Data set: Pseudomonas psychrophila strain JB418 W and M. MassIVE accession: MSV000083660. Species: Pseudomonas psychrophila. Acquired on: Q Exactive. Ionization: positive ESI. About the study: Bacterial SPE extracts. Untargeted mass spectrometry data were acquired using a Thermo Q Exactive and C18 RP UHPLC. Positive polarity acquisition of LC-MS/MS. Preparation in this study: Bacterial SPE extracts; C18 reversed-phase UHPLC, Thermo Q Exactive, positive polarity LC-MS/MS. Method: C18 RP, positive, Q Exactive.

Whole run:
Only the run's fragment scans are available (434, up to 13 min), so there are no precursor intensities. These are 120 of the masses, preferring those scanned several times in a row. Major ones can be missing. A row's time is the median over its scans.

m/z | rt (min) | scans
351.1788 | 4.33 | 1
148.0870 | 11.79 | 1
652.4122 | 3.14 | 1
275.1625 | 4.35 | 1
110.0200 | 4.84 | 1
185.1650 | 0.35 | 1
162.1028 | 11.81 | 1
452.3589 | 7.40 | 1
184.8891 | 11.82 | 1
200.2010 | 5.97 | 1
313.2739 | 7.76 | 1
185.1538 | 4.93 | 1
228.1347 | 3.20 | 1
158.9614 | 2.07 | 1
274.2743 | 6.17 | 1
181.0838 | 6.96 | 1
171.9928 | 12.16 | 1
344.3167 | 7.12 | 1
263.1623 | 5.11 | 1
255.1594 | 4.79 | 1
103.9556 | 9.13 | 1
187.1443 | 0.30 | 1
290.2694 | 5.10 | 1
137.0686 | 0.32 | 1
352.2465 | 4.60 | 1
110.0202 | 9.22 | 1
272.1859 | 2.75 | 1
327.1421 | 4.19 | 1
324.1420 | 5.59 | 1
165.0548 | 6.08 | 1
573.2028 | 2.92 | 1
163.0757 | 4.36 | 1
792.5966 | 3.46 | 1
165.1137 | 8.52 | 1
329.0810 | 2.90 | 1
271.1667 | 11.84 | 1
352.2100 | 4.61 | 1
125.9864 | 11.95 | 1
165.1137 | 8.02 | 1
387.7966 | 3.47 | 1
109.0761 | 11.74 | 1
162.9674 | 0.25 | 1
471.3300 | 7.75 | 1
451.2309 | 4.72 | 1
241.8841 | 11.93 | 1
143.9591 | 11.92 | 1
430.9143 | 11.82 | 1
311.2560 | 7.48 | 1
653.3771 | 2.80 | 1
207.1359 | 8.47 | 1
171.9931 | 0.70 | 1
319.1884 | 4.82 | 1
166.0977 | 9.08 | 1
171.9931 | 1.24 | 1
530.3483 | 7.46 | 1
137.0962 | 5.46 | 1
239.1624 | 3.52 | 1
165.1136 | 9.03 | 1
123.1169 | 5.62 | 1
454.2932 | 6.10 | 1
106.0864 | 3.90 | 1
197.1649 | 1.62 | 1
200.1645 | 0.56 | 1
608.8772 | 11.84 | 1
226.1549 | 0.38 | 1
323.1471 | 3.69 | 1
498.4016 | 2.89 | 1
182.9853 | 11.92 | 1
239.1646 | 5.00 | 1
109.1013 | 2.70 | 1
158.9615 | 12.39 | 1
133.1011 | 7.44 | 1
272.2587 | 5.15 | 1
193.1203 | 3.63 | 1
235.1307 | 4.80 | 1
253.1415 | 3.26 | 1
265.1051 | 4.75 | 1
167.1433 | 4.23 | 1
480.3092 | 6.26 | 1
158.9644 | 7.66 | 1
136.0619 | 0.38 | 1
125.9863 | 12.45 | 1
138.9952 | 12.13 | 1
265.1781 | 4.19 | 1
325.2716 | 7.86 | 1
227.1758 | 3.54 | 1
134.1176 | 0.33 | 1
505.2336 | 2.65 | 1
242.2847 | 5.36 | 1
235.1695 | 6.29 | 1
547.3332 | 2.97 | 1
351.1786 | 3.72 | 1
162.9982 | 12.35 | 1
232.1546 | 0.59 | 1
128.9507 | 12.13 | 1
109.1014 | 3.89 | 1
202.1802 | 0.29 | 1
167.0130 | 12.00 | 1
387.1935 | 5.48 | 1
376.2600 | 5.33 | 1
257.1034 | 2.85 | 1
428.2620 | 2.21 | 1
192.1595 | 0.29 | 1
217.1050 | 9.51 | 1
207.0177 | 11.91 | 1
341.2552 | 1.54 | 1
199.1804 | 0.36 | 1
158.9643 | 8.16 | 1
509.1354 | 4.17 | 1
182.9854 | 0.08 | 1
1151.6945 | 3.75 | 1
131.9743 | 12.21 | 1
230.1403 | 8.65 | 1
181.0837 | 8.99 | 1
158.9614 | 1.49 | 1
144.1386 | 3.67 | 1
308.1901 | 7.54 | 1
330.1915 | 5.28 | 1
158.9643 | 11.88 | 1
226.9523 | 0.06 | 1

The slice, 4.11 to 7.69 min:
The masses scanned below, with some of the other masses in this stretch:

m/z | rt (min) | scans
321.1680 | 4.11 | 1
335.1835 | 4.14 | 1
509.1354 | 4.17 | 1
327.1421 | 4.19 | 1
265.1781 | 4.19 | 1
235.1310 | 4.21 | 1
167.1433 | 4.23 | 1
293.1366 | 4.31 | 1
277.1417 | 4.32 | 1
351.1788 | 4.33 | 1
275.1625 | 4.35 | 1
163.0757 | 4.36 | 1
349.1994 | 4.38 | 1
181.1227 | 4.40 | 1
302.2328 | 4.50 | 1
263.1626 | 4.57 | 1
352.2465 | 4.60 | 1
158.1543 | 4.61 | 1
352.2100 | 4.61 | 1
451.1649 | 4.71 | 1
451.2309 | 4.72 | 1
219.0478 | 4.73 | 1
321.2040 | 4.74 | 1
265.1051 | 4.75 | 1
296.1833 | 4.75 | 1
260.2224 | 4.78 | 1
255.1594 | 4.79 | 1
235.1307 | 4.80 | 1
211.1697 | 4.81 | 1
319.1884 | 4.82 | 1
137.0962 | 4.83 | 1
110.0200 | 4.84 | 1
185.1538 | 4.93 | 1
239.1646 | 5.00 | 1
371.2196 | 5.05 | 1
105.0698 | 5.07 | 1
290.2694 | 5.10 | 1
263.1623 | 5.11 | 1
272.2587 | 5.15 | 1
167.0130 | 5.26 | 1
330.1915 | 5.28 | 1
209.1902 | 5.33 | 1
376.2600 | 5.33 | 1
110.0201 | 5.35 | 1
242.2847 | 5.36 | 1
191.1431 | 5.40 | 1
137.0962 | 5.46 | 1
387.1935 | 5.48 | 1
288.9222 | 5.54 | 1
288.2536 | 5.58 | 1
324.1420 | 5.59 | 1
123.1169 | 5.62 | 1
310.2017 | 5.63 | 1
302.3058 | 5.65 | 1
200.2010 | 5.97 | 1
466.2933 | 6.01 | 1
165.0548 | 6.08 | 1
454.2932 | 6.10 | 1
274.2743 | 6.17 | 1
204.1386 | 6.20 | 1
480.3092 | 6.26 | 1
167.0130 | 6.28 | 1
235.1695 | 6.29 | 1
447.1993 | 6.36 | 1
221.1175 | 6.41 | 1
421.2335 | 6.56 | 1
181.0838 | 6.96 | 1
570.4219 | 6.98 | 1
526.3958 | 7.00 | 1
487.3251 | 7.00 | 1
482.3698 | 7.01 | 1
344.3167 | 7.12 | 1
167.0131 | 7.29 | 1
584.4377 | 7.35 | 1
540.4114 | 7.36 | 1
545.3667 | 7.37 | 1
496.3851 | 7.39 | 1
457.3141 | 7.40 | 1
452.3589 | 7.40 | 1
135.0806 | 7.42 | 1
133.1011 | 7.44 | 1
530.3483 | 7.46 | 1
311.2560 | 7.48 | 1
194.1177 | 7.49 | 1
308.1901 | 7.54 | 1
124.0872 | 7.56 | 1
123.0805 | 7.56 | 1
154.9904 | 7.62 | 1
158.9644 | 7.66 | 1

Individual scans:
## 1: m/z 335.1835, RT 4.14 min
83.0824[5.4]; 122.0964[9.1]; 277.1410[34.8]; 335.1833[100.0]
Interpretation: Best ion formula, uncertain: C17H28NaO5+. Another ion of the same compound would help confirm this.
Annotated peaks:
277.1410: C14H22NaO4+ (C3H6O lost)
335.1833: C17H28NaO5+ precursor

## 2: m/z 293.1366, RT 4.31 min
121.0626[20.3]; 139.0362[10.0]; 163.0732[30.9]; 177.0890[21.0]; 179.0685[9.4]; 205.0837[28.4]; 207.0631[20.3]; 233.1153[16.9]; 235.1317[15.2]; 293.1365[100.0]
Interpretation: Ion C14H22NaO5+, likely [M+Na]+ of C14H22O5; structure open.
Annotated peaks:
121.0626: C6H10NaO+ (C8H12O4 lost)
139.0362: C5H8NaO3+ (C9H14O2 lost)
163.0732: C8H12NaO2+ (C6H10O3 lost)
177.0890: C9H14NaO2+ (C5H8O3 lost)
179.0685: C8H12NaO3+ (C6H10O2 lost)
205.0837: C10H14NaO3+ (C4H8O2 lost)
207.0631: C9H12NaO4+ (C5H10O lost)
233.1153: C12H18NaO3+ (C2H4O2 lost)
235.1317: C12H20NaO3+ (C2H2O2 lost)
293.1365: C14H22NaO5+ precursor

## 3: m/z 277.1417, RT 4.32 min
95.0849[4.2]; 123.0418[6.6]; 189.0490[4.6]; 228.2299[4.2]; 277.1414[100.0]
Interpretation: Best ion formula, uncertain: C14H22NaO4+.
Annotated peaks:
95.0849: C7H11+ (C7H11NaO4 lost)
123.0418: C5H8NaO2+ (C9H14O2 lost)
277.1414: C14H22NaO4+ precursor
Candidates for C14H22O4 [M+Na]+, with the chance of each:
C=C1C(=O)OC(CCCCCCCC)C1C(=O)O 0.27
not listed 0.73

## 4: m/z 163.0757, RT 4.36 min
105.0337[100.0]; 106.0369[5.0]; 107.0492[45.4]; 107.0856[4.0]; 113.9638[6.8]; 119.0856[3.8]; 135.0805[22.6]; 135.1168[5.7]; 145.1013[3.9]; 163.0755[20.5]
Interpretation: Composition C10H11O2+; not identified further.
Annotated peaks:
105.0337: C7H5O+ (C3H6O lost)
107.0492: C7H7O+ (C3H4O lost)
107.0856: C8H11+ (C2O2 lost)
135.0805: C9H11O+ (CO lost)
163.0755: C10H11O2+ precursor
Candidates for C10H10O2 [M+H]+, with the chance of each:
Allyl benzoate, C=CCOC(=O)c1ccccc1 0.40
1-phenylbutane-1,2-dione, CCC(=O)C(=O)c1ccccc1 0.11
not listed 0.49

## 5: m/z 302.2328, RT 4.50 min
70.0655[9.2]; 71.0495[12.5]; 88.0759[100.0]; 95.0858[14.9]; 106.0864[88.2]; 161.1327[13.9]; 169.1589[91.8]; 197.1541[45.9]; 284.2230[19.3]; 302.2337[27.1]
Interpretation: Ion C16H32NO4+, likely [M+H]+ of C16H31NO4; structure open. Likely class: Fatty Acyls.
Annotated peaks:
70.0655: C4H8N+
71.0495: C4H7O+
88.0759: C4H10NO+
95.0858: C7H11+
106.0864: C4H12NO2+ (C12H20O2 lost)
161.1327: C12H17+
169.1589: C11H21O+ (C5H11NO3 lost)
197.1541: C12H21O2+ (C4H11NO2 lost)
284.2230: C16H30NO3+ (H2O lost)
302.2337: C16H32NO4+ precursor
Candidates for C16H31NO4 [M+H]+, with the chance of each:
CCCCCCCC(=O)CCCC(=O)N(CCO)CCO (in silico) 0.20
not listed 0.80

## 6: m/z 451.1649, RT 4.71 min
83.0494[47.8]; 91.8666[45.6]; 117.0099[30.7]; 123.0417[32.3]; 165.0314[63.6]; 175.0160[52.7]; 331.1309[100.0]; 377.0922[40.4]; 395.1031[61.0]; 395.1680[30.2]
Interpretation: Mass differences fit C4H8 to 395.1031. By mass alone: 83.0494 C5H7O+.

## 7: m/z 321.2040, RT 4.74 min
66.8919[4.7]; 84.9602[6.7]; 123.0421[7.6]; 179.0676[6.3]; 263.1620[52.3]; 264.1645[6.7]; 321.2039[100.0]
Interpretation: Best ion formula, uncertain: C17H30NaO4+.
Annotated peaks:
123.0421: C5H8NaO2+ (C12H22O2 lost)
179.0676: C8H12NaO3+ (C9H18O lost)
263.1620: C14H24NaO3+ (C3H6O lost)
321.2039: C17H30NaO4+ precursor

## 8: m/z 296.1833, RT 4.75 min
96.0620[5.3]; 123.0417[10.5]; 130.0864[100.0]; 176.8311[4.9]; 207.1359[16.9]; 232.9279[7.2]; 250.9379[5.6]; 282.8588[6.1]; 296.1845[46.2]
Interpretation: Composition C14H27NNaO4+; not identified further. Another ion of the same compound would help confirm this.
Annotated peaks:
123.0417: C5H8NaO2+ (C9H19NO2 lost)
130.0864: C6H12NO2+ (C8H15NaO2 lost)
207.1359: C11H20NaO2+ (C3H7NO2 lost)
296.1845: C14H27NNaO4+ precursor

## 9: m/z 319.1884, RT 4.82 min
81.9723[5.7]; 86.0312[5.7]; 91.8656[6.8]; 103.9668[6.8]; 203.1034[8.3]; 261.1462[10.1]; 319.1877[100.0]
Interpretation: Best ion formula, uncertain: C17H28NaO4+. Another ion of the same compound would help confirm this.

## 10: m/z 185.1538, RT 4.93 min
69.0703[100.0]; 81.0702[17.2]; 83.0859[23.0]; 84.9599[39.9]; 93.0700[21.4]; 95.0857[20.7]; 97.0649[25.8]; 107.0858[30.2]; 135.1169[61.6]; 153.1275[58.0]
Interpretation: Composition C11H21O2+; not identified further.
Annotated peaks:
69.0703: C5H9+ (C6H12O2 lost)
81.0702: C6H9+ (C5H12O2 lost)
83.0859: C6H11+ (C5H10O2 lost)
93.0700: C7H9+
95.0857: C7H11+ (C4H10O2 lost)
97.0649: C6H9O+ (C5H12O lost)
107.0858: C8H11+
135.1169: C10H15+
153.1275: C10H17O+ (CH4O lost)

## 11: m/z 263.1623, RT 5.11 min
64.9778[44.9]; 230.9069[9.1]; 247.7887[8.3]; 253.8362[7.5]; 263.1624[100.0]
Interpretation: Composition C14H24NaO3+; not identified further. Another ion of the same compound would help confirm this.

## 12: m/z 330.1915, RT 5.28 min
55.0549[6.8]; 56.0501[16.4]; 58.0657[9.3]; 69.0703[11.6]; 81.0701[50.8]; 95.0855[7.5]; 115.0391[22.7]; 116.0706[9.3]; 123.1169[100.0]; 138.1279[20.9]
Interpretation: Ion C16H28NO6+, likely [M+H]+ of C16H27NO6; structure open. Likely class: Fatty Acyls.
Annotated peaks:
55.0549: C4H7+
56.0501: C3H6N+
58.0657: C3H8N+
69.0703: C5H9+
81.0701: C6H9+
95.0855: C7H11+
115.0391: C5H7O3+
116.0706: C5H10NO2+
123.1169: C9H15+
138.1279: C9H16N+ (C7H12O6 lost)

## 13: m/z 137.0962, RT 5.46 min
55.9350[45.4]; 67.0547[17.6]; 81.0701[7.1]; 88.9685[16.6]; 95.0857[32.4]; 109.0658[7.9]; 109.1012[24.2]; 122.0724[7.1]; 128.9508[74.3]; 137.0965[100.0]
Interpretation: Composition C9H13O+; not identified further.

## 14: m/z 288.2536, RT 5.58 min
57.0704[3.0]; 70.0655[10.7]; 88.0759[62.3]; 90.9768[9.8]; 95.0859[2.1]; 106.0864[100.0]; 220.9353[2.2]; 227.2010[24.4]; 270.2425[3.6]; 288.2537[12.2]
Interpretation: Lauryl diethanolamide, C16H33NO3, [M+H]+, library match (level 2). SMILES CCCCCCCCCCCC(=O)N(CCO)CCO The spectrum does not place double bonds or branches. (Lipids and lipid-like molecules > Fatty Acyls).
Annotated peaks:
57.0704: C4H9+
70.0655: C4H8N+
88.0759: C4H10NO+
95.0859: C7H11+
106.0864: C4H12NO2+ (C12H22O lost)
227.2010: C14H27O2+ (C2H7NO lost)
270.2425: C16H32NO2+ (H2O lost)
288.2537: C16H34NO3+ precursor

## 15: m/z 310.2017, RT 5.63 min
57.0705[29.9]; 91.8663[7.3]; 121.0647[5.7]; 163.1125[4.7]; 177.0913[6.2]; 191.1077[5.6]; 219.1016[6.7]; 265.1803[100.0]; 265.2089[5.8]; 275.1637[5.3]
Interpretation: Composition C17H28NO4+; not identified further.
Annotated peaks:
57.0705: C4H9+
121.0647: C8H9O+ (C9H19NO3 lost)
163.1125: C11H15O+ (C6H13NO3 lost)
177.0913: C11H13O2+ (C6H15NO2 lost)
191.1077: C12H15O2+ (C5H13NO2 lost)
265.1803: C16H25O3+ (CH3NO lost)
275.1637: C17H23O3+ (H2O + NH3 lost)

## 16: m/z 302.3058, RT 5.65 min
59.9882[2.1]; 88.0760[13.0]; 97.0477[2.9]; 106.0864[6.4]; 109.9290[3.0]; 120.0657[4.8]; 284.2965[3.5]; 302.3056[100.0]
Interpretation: Composition C18H40NO2+; not identified further.
Annotated peaks:
88.0760: C4H10NO+
106.0864: C4H12NO2+ (C14H28 lost)
302.3056: C18H40NO2+ precursor

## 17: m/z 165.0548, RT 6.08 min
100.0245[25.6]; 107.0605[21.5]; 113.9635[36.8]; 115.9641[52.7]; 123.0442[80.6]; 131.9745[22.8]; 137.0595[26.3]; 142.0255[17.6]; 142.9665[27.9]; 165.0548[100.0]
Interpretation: Composition C9H9O3+; not identified further. Much of the strong signal is not assigned to this ion.

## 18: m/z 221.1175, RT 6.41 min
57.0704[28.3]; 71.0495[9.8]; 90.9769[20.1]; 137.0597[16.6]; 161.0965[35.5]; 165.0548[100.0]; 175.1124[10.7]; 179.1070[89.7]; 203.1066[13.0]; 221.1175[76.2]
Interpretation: Composition C13H17O3+; not identified further.
Annotated peaks:
57.0704: C4H9+ (C9H8O3 lost)
71.0495: C4H7O+ (C9H10O2 lost)
137.0597: C8H9O2+ (C5H8O lost)
161.0965: C11H13O+ (C2H4O2 lost)
165.0548: C9H9O3+ (C4H8 lost)
175.1124: C12H15O+ (CH2O2 lost)
179.1070: C11H15O2+ (C2H2O lost)
203.1066: C13H15O2+ (H2O lost)
221.1175: C13H17O3+ precursor

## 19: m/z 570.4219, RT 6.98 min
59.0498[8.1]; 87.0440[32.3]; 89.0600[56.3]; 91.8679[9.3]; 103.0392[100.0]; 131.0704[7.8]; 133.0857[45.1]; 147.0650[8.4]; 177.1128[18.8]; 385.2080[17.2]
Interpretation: Ion C28H60NO10+, likely [M+NH4]+ of C28H56O10; structure open. Likely class: Carboxylic acids and derivatives.
Annotated peaks:
59.0498: C3H7O+
87.0440: C4H7O2+
89.0600: C4H9O2+
103.0392: C4H7O3+
131.0704: C6H11O3+
133.0857: C6H13O3+
147.0650: C6H11O4+
177.1128: C8H17O4+
385.2080: C16H33O10+ (C12H27N lost)
Candidates for C28H56O10 [M+NH4]+, with the chance of each:
CCCCCCCCCCCCOC(=O)COCCOCCOCCOCCOCCOCCOCCO (in silico) 0.12
CCCCCCCCCCCCOCCOCCOCCOCCOCCOCCOCCOCC(=O)O 0.05
not listed 0.83

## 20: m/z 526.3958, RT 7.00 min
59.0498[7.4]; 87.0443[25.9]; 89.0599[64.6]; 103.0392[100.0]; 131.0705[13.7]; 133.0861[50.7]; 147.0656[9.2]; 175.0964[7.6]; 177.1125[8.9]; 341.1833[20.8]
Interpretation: Ion C26H56NO9+, likely [M+NH4]+ of C26H52O9; structure open. Likely class: Carboxylic acids and derivatives.
Annotated peaks:
59.0498: C3H7O+
87.0443: C4H7O2+
89.0599: C4H9O2+
103.0392: C4H7O3+
131.0705: C6H11O3+
133.0861: C6H13O3+
147.0656: C6H11O4+
175.0964: C8H15O4+
177.1125: C8H17O4+
Candidates for C26H52O9 [M+NH4]+, with the chance of each:
CCCCCCCCCCCCOC(=O)COCCOCCOCCOCCOCCOCCO (in silico) 0.12
not listed 0.88

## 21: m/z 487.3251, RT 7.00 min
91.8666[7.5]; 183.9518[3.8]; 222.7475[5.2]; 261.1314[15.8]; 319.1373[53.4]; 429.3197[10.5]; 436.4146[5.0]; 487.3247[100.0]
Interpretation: Ion C24H48NaO8+, likely [M+Na]+ of C24H48O8; structure open.
Annotated peaks:
261.1314: C10H22NaO6+
319.1373: C12H24NaO8+ (C12H24 lost)
429.3197: C22H46NaO6+ (C2H2O2 lost)
487.3247: C24H48NaO8+ precursor
Candidates for C24H48O8 [M+Na]+, with the chance of each:
3,6,9,12,15,18-Hexaoxatriacontanoic acid, CCCCCCCCCCCCOCCOCCOCCOCCOCCOCC(=O)O 0.43
not listed 0.57

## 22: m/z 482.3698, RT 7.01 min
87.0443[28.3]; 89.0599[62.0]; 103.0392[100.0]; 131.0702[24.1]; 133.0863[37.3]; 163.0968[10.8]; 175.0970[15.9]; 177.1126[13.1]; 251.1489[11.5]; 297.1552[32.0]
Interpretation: Elutes with scan 21, and the two masses fit one molecule, C24H48O8, as [M+Na]+ there and [M+NH4]+ here. So this ion is probably C24H52NO8+.
Annotated peaks:
87.0443: C4H7O2+
89.0599: C4H9O2+
103.0392: C4H7O3+
131.0702: C6H11O3+
133.0863: C6H13O3+
163.0968: C7H15O4+
175.0970: C8H15O4+
177.1126: C8H17O4+
251.1489: C11H23O6+
297.1552: C12H25O8+ (C12H27N lost)

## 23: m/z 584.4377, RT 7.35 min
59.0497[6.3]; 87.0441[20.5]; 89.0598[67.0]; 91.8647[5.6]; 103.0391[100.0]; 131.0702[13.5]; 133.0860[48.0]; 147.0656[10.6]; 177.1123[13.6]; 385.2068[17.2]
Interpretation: Ion C29H62NO10+, likely [M+NH4]+ of C29H58O10; structure open. Likely class: Carboxylic acids and derivatives.
Annotated peaks:
59.0497: C3H7O+
87.0441: C4H7O2+
89.0598: C4H9O2+
103.0391: C4H7O3+
131.0702: C6H11O3+
133.0860: C6H13O3+
147.0656: C6H11O4+
177.1123: C8H17O4+
385.2068: C16H33O10+ (C13H29N lost)
Candidates for C29H58O10 [M+NH4]+, with the chance of each:
CCCCCCCCCCCCCOCCOCCOCCOCCOCCOCCOCCOCC(=O)O 0.24
not listed 0.76

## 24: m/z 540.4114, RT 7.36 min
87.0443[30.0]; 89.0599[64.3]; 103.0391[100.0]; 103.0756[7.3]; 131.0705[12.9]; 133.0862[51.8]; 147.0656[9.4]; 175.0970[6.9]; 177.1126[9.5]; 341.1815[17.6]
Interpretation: Ion C27H58NO9+, likely [M+NH4]+ of C27H54O9; structure open. Likely class: Carboxylic acids and derivatives.
Annotated peaks:
87.0443: C4H7O2+
89.0599: C4H9O2+
103.0391: C4H7O3+
103.0756: C5H11O2+
131.0705: C6H11O3+
133.0862: C6H13O3+
147.0656: C6H11O4+
175.0970: C8H15O4+
177.1126: C8H17O4+
341.1815: C14H29O9+ (C13H29N lost)
Candidates for C27H54O9 [M+NH4]+, with the chance of each:
CCCCCCCCCCCCCOCCOCCOCCOCCOCCOCCOCC(=O)O 0.13
not listed 0.87

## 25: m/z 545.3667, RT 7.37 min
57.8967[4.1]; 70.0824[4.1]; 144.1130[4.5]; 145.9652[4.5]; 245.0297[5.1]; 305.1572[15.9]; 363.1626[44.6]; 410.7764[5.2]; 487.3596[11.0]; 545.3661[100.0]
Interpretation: Elutes with scan 24, and together they fit one molecule, C27H54O9, as [M+NH4]+ there and [M+Na]+ here. [M+Na]+ of C27H54O9; a weak lead is CCCCCCCCCCCCCOCCOCCOCCOCCOCCOCCOCC(=O)O or something close to it.
Annotated peaks:
305.1572: C12H26NaO7+
363.1626: C14H28NaO9+ (C13H26 lost)
487.3596: C25H52NaO7+ (C2H2O2 lost)
545.3661: C27H54NaO9+ precursor

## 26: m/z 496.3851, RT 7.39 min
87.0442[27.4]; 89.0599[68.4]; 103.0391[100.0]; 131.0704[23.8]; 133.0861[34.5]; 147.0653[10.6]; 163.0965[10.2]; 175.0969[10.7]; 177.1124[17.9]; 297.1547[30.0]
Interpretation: Ion C25H54NO8+, likely [M+NH4]+ of C25H50O8; structure open. Likely class: Carboxylic acids and derivatives.
Annotated peaks:
87.0442: C4H7O2+
89.0599: C4H9O2+
103.0391: C4H7O3+
131.0704: C6H11O3+
133.0861: C6H13O3+
147.0653: C6H11O4+
163.0965: C7H15O4+
175.0969: C8H15O4+
177.1124: C8H17O4+
297.1547: C12H25O8+ (C13H29N lost)
Candidates for C25H50O8 [M+NH4]+, with the chance of each:
CCCCCCCCCCCCCOCCOCCOCCOCCOCCOCC(=O)O 0.07
CCCCCCCCCCCCCOC(=O)COCCOCCOCCOCCOCCO (in silico) 0.03
not listed 0.90

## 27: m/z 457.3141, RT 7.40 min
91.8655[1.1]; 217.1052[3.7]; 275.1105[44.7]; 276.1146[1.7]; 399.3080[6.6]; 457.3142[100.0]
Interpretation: Ion C23H46NaO7+, likely [M+Na]+ of C23H46O7; structure open.
Annotated peaks:
217.1052: C8H18NaO5+
275.1105: C10H20NaO7+ (C13H26 lost)
399.3080: C21H44NaO5+ (C2H2O2 lost)
457.3142: C23H46NaO7+ precursor
Candidates for C23H46O7 [M+Na]+, with the chance of each:
CCCCCCCCCCCCCOCCOCCOCCOCCOCC(=O)O 0.26
not listed 0.74

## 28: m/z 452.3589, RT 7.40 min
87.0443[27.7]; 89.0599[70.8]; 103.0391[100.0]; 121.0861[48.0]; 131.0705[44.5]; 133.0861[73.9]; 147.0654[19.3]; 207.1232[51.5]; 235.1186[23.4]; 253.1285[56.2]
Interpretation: Comes out with scan 27, and the two masses fit one molecule, C23H46O7, as [M+Na]+ there and [M+NH4]+ here. That would make the ion C23H50NO7+.
Annotated peaks:
87.0443: C4H7O2+
89.0599: C4H9O2+
103.0391: C4H7O3+
121.0861: C5H13O3+
131.0705: C6H11O3+
133.0861: C6H13O3+
147.0654: C6H11O4+
207.1232: C9H19O5+
235.1186: C10H19O6+
253.1285: C10H21O7+ (C13H29N lost)

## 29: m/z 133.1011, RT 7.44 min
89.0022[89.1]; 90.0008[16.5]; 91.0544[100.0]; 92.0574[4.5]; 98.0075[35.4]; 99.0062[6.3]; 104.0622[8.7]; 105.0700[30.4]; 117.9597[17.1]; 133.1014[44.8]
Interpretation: Composition C10H13+; not identified further.

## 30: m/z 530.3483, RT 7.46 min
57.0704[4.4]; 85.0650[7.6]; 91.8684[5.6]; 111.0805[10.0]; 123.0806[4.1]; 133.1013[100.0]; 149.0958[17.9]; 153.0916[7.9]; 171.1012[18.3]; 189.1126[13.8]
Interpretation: Composition C31H48NO6+; not identified further.
Annotated peaks:
57.0704: C4H9+
85.0650: C5H9O+
111.0805: C7H11O+
123.0806: C8H11O+
133.1013: C10H13+
149.0958: C10H13O+
153.0916: C9H13O2+
171.1012: C9H15O3+
189.1126: C9H17O4+

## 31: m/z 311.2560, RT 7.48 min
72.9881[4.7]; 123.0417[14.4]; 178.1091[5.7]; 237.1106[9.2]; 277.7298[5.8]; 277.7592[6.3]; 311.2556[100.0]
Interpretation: A weak lead: MG O-14:0, C17H36O3, [M+Na]+.

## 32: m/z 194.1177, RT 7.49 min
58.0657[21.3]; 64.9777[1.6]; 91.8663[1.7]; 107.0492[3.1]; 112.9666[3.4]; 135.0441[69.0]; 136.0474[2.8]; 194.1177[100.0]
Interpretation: [M]+ of C11H16NO2; best candidate, uncertain: (4-carboxyphenyl)methyl-trimethylazanium, C[N+](C)(C)Cc1ccc(C(=O)O)cc1.
Annotated peaks:
58.0657: C3H8N+ (C8H8O2 lost)
107.0492: C7H7O+ (C4H9NO lost)
135.0441: C8H7O2+ (C3H9N lost)
194.1177: C11H16NO2+ precursor
Candidates for C11H16NO2 [M]+, with the chance of each:
(4-carboxyphenyl)methyl-trimethylazanium, C[N+](C)(C)Cc1ccc(C(=O)O)cc1 0.57
(3-carboxyphenyl)methyl-trimethylazanium, C[N+](C)(C)Cc1cccc(C(=O)O)c1 0.06
not listed 0.37

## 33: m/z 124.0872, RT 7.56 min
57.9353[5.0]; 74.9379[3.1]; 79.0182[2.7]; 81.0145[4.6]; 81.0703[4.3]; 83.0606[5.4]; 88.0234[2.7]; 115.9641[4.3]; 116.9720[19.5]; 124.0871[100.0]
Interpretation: Ion C6H10N3+, likely [M+H]+ of C6H9N3; structure open.

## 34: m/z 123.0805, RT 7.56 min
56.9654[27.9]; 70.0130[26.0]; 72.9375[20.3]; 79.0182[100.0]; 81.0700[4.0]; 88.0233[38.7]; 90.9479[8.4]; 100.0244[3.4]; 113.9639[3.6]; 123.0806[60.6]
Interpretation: Ion C8H11O+, likely [M+H]+ of C8H10O; structure open.

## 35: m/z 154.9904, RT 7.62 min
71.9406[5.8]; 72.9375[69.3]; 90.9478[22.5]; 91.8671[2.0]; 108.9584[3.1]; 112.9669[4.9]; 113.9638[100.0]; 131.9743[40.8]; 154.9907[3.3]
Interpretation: Reads as inorganic or metal-containing ion.

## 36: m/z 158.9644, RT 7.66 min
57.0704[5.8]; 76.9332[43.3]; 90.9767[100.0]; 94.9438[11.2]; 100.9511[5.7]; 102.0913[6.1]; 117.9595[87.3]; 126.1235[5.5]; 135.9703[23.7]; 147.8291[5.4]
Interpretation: Reads as salt cluster ion.

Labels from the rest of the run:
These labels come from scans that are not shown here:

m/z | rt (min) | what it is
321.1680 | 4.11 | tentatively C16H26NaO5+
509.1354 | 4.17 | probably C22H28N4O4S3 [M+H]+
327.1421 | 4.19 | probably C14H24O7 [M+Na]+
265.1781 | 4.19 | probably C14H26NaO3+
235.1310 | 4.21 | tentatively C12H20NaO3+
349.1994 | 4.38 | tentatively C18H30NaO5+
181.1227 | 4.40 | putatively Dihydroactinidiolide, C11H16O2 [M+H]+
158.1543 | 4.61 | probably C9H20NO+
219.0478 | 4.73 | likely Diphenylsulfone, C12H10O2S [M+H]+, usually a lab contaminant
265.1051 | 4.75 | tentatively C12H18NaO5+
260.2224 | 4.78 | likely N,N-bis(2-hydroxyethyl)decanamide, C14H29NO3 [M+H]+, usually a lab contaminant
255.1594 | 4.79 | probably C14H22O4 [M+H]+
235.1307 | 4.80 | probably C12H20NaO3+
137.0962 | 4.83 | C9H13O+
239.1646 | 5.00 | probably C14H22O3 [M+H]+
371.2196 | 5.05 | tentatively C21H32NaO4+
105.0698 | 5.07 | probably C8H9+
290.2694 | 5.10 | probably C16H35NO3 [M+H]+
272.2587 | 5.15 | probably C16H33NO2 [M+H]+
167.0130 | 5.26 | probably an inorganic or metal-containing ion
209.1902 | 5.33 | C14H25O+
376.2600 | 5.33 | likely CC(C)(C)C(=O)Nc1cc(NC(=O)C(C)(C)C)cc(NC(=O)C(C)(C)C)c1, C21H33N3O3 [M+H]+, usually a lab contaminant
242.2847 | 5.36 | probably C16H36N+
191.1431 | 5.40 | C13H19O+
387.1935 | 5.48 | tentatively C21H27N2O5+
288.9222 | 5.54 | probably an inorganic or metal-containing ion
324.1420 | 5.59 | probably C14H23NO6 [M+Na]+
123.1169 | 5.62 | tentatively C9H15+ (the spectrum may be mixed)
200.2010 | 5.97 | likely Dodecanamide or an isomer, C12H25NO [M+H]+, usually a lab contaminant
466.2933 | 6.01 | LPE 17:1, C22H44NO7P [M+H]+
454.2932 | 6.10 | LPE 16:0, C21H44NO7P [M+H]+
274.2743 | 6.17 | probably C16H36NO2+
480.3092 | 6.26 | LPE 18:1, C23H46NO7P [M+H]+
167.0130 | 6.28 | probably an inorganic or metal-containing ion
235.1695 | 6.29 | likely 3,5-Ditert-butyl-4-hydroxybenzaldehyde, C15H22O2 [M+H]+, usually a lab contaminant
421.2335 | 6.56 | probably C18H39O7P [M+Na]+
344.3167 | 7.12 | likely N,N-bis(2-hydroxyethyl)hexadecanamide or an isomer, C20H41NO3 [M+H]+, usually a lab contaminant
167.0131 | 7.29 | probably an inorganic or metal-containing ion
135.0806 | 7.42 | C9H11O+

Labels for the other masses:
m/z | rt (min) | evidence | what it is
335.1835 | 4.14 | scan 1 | tentatively C17H28NaO5+
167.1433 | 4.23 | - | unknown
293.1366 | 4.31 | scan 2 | probably C14H22O5 [M+Na]+
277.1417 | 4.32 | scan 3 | tentatively C14H22NaO4+
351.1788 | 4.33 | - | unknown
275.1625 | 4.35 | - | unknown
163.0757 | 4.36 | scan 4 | C10H11O2+
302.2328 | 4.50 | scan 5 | probably C16H31NO4 [M+H]+
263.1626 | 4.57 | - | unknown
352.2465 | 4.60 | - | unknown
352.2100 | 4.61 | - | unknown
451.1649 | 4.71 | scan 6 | unknown
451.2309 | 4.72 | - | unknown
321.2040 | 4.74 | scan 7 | tentatively C17H30NaO4+
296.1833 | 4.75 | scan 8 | probably C14H27NNaO4+
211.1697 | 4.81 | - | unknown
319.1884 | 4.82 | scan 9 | tentatively C17H28NaO4+
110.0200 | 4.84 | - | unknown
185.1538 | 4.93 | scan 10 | C11H21O2+
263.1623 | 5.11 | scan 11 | probably C14H24NaO3+
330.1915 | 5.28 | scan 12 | probably C16H27NO6 [M+H]+
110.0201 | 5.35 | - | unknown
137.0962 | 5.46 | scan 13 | probably C9H13O+
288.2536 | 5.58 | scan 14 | putatively Lauryl diethanolamide or an isomer, C16H33NO3 [M+H]+, usually a lab contaminant
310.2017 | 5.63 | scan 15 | C17H28NO4+
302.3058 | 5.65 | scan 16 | C18H40NO2+
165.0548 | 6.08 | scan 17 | probably C9H9O3+ (the spectrum may be mixed)
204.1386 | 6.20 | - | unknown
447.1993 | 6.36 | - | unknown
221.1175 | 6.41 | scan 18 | C13H17O3+
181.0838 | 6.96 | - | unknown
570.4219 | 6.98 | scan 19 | probably C28H56O10 [M+NH4]+
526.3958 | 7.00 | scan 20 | probably C26H52O9 [M+NH4]+
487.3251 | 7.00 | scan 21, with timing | probably [M+Na]+ of the molecule that gives 482.3698 (C24H48O8)
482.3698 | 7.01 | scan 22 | probably C24H48O8 [M+NH4]+
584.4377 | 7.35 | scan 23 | probably C29H58O10 [M+NH4]+
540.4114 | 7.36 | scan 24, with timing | probably [M+NH4]+ of the molecule that gives 545.3667 (tentatively CCCCCCCCCCCCCOCCOCCOCCOCCOCCOCCOCC(=O)O or an isomer), usually a lab contaminant
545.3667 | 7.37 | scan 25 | tentatively CCCCCCCCCCCCCOCCOCCOCCOCCOCCOCCOCC(=O)O or an isomer, C27H54O9 [M+Na]+, usually a lab contaminant
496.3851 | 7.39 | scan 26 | probably C25H50O8 [M+NH4]+
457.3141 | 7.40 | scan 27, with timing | probably [M+Na]+ of the molecule that gives 452.3589 (C23H46O7)
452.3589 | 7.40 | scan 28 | probably C23H46O7 [M+NH4]+
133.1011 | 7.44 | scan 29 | probably C10H13+
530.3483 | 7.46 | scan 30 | C31H48NO6+
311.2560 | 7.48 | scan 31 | tentatively MG O-14:0, C17H36O3 [M+Na]+
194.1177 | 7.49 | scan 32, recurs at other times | tentatively (4-carboxyphenyl)methyl-trimethylazanium, C11H16NO2 [M]+, usually a lab contaminant (perhaps background, or a peak's tail)
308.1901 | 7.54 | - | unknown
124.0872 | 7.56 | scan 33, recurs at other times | probably C6H9N3 [M+H]+ (perhaps background, or a peak's tail)
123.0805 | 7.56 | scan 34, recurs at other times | probably C8H10O [M+H]+ (perhaps background, or a peak's tail)
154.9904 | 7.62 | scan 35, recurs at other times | probably an inorganic or metal-containing ion (perhaps background, or a peak's tail)
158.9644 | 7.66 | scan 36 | probably a salt cluster ion

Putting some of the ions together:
- At 7.01 min, 2 masses probably come from one molecule, C24H48O8: 482.3698 [M+NH4]+ and 487.3251 [M+Na]+.
- At 7.37 min, 2 masses probably come from one molecule, tentatively CCCCCCCCCCCCCOCCOCCOCCOCCOCCOCCOCC(=O)O or an isomer (C27H54O9), usually a lab contaminant: 545.3667 [M+Na]+ and 540.4114 [M+NH4]+.
- At 7.40 min, 2 masses probably come from one molecule, C23H46O7: 452.3589 [M+NH4]+ and 457.3141 [M+Na]+.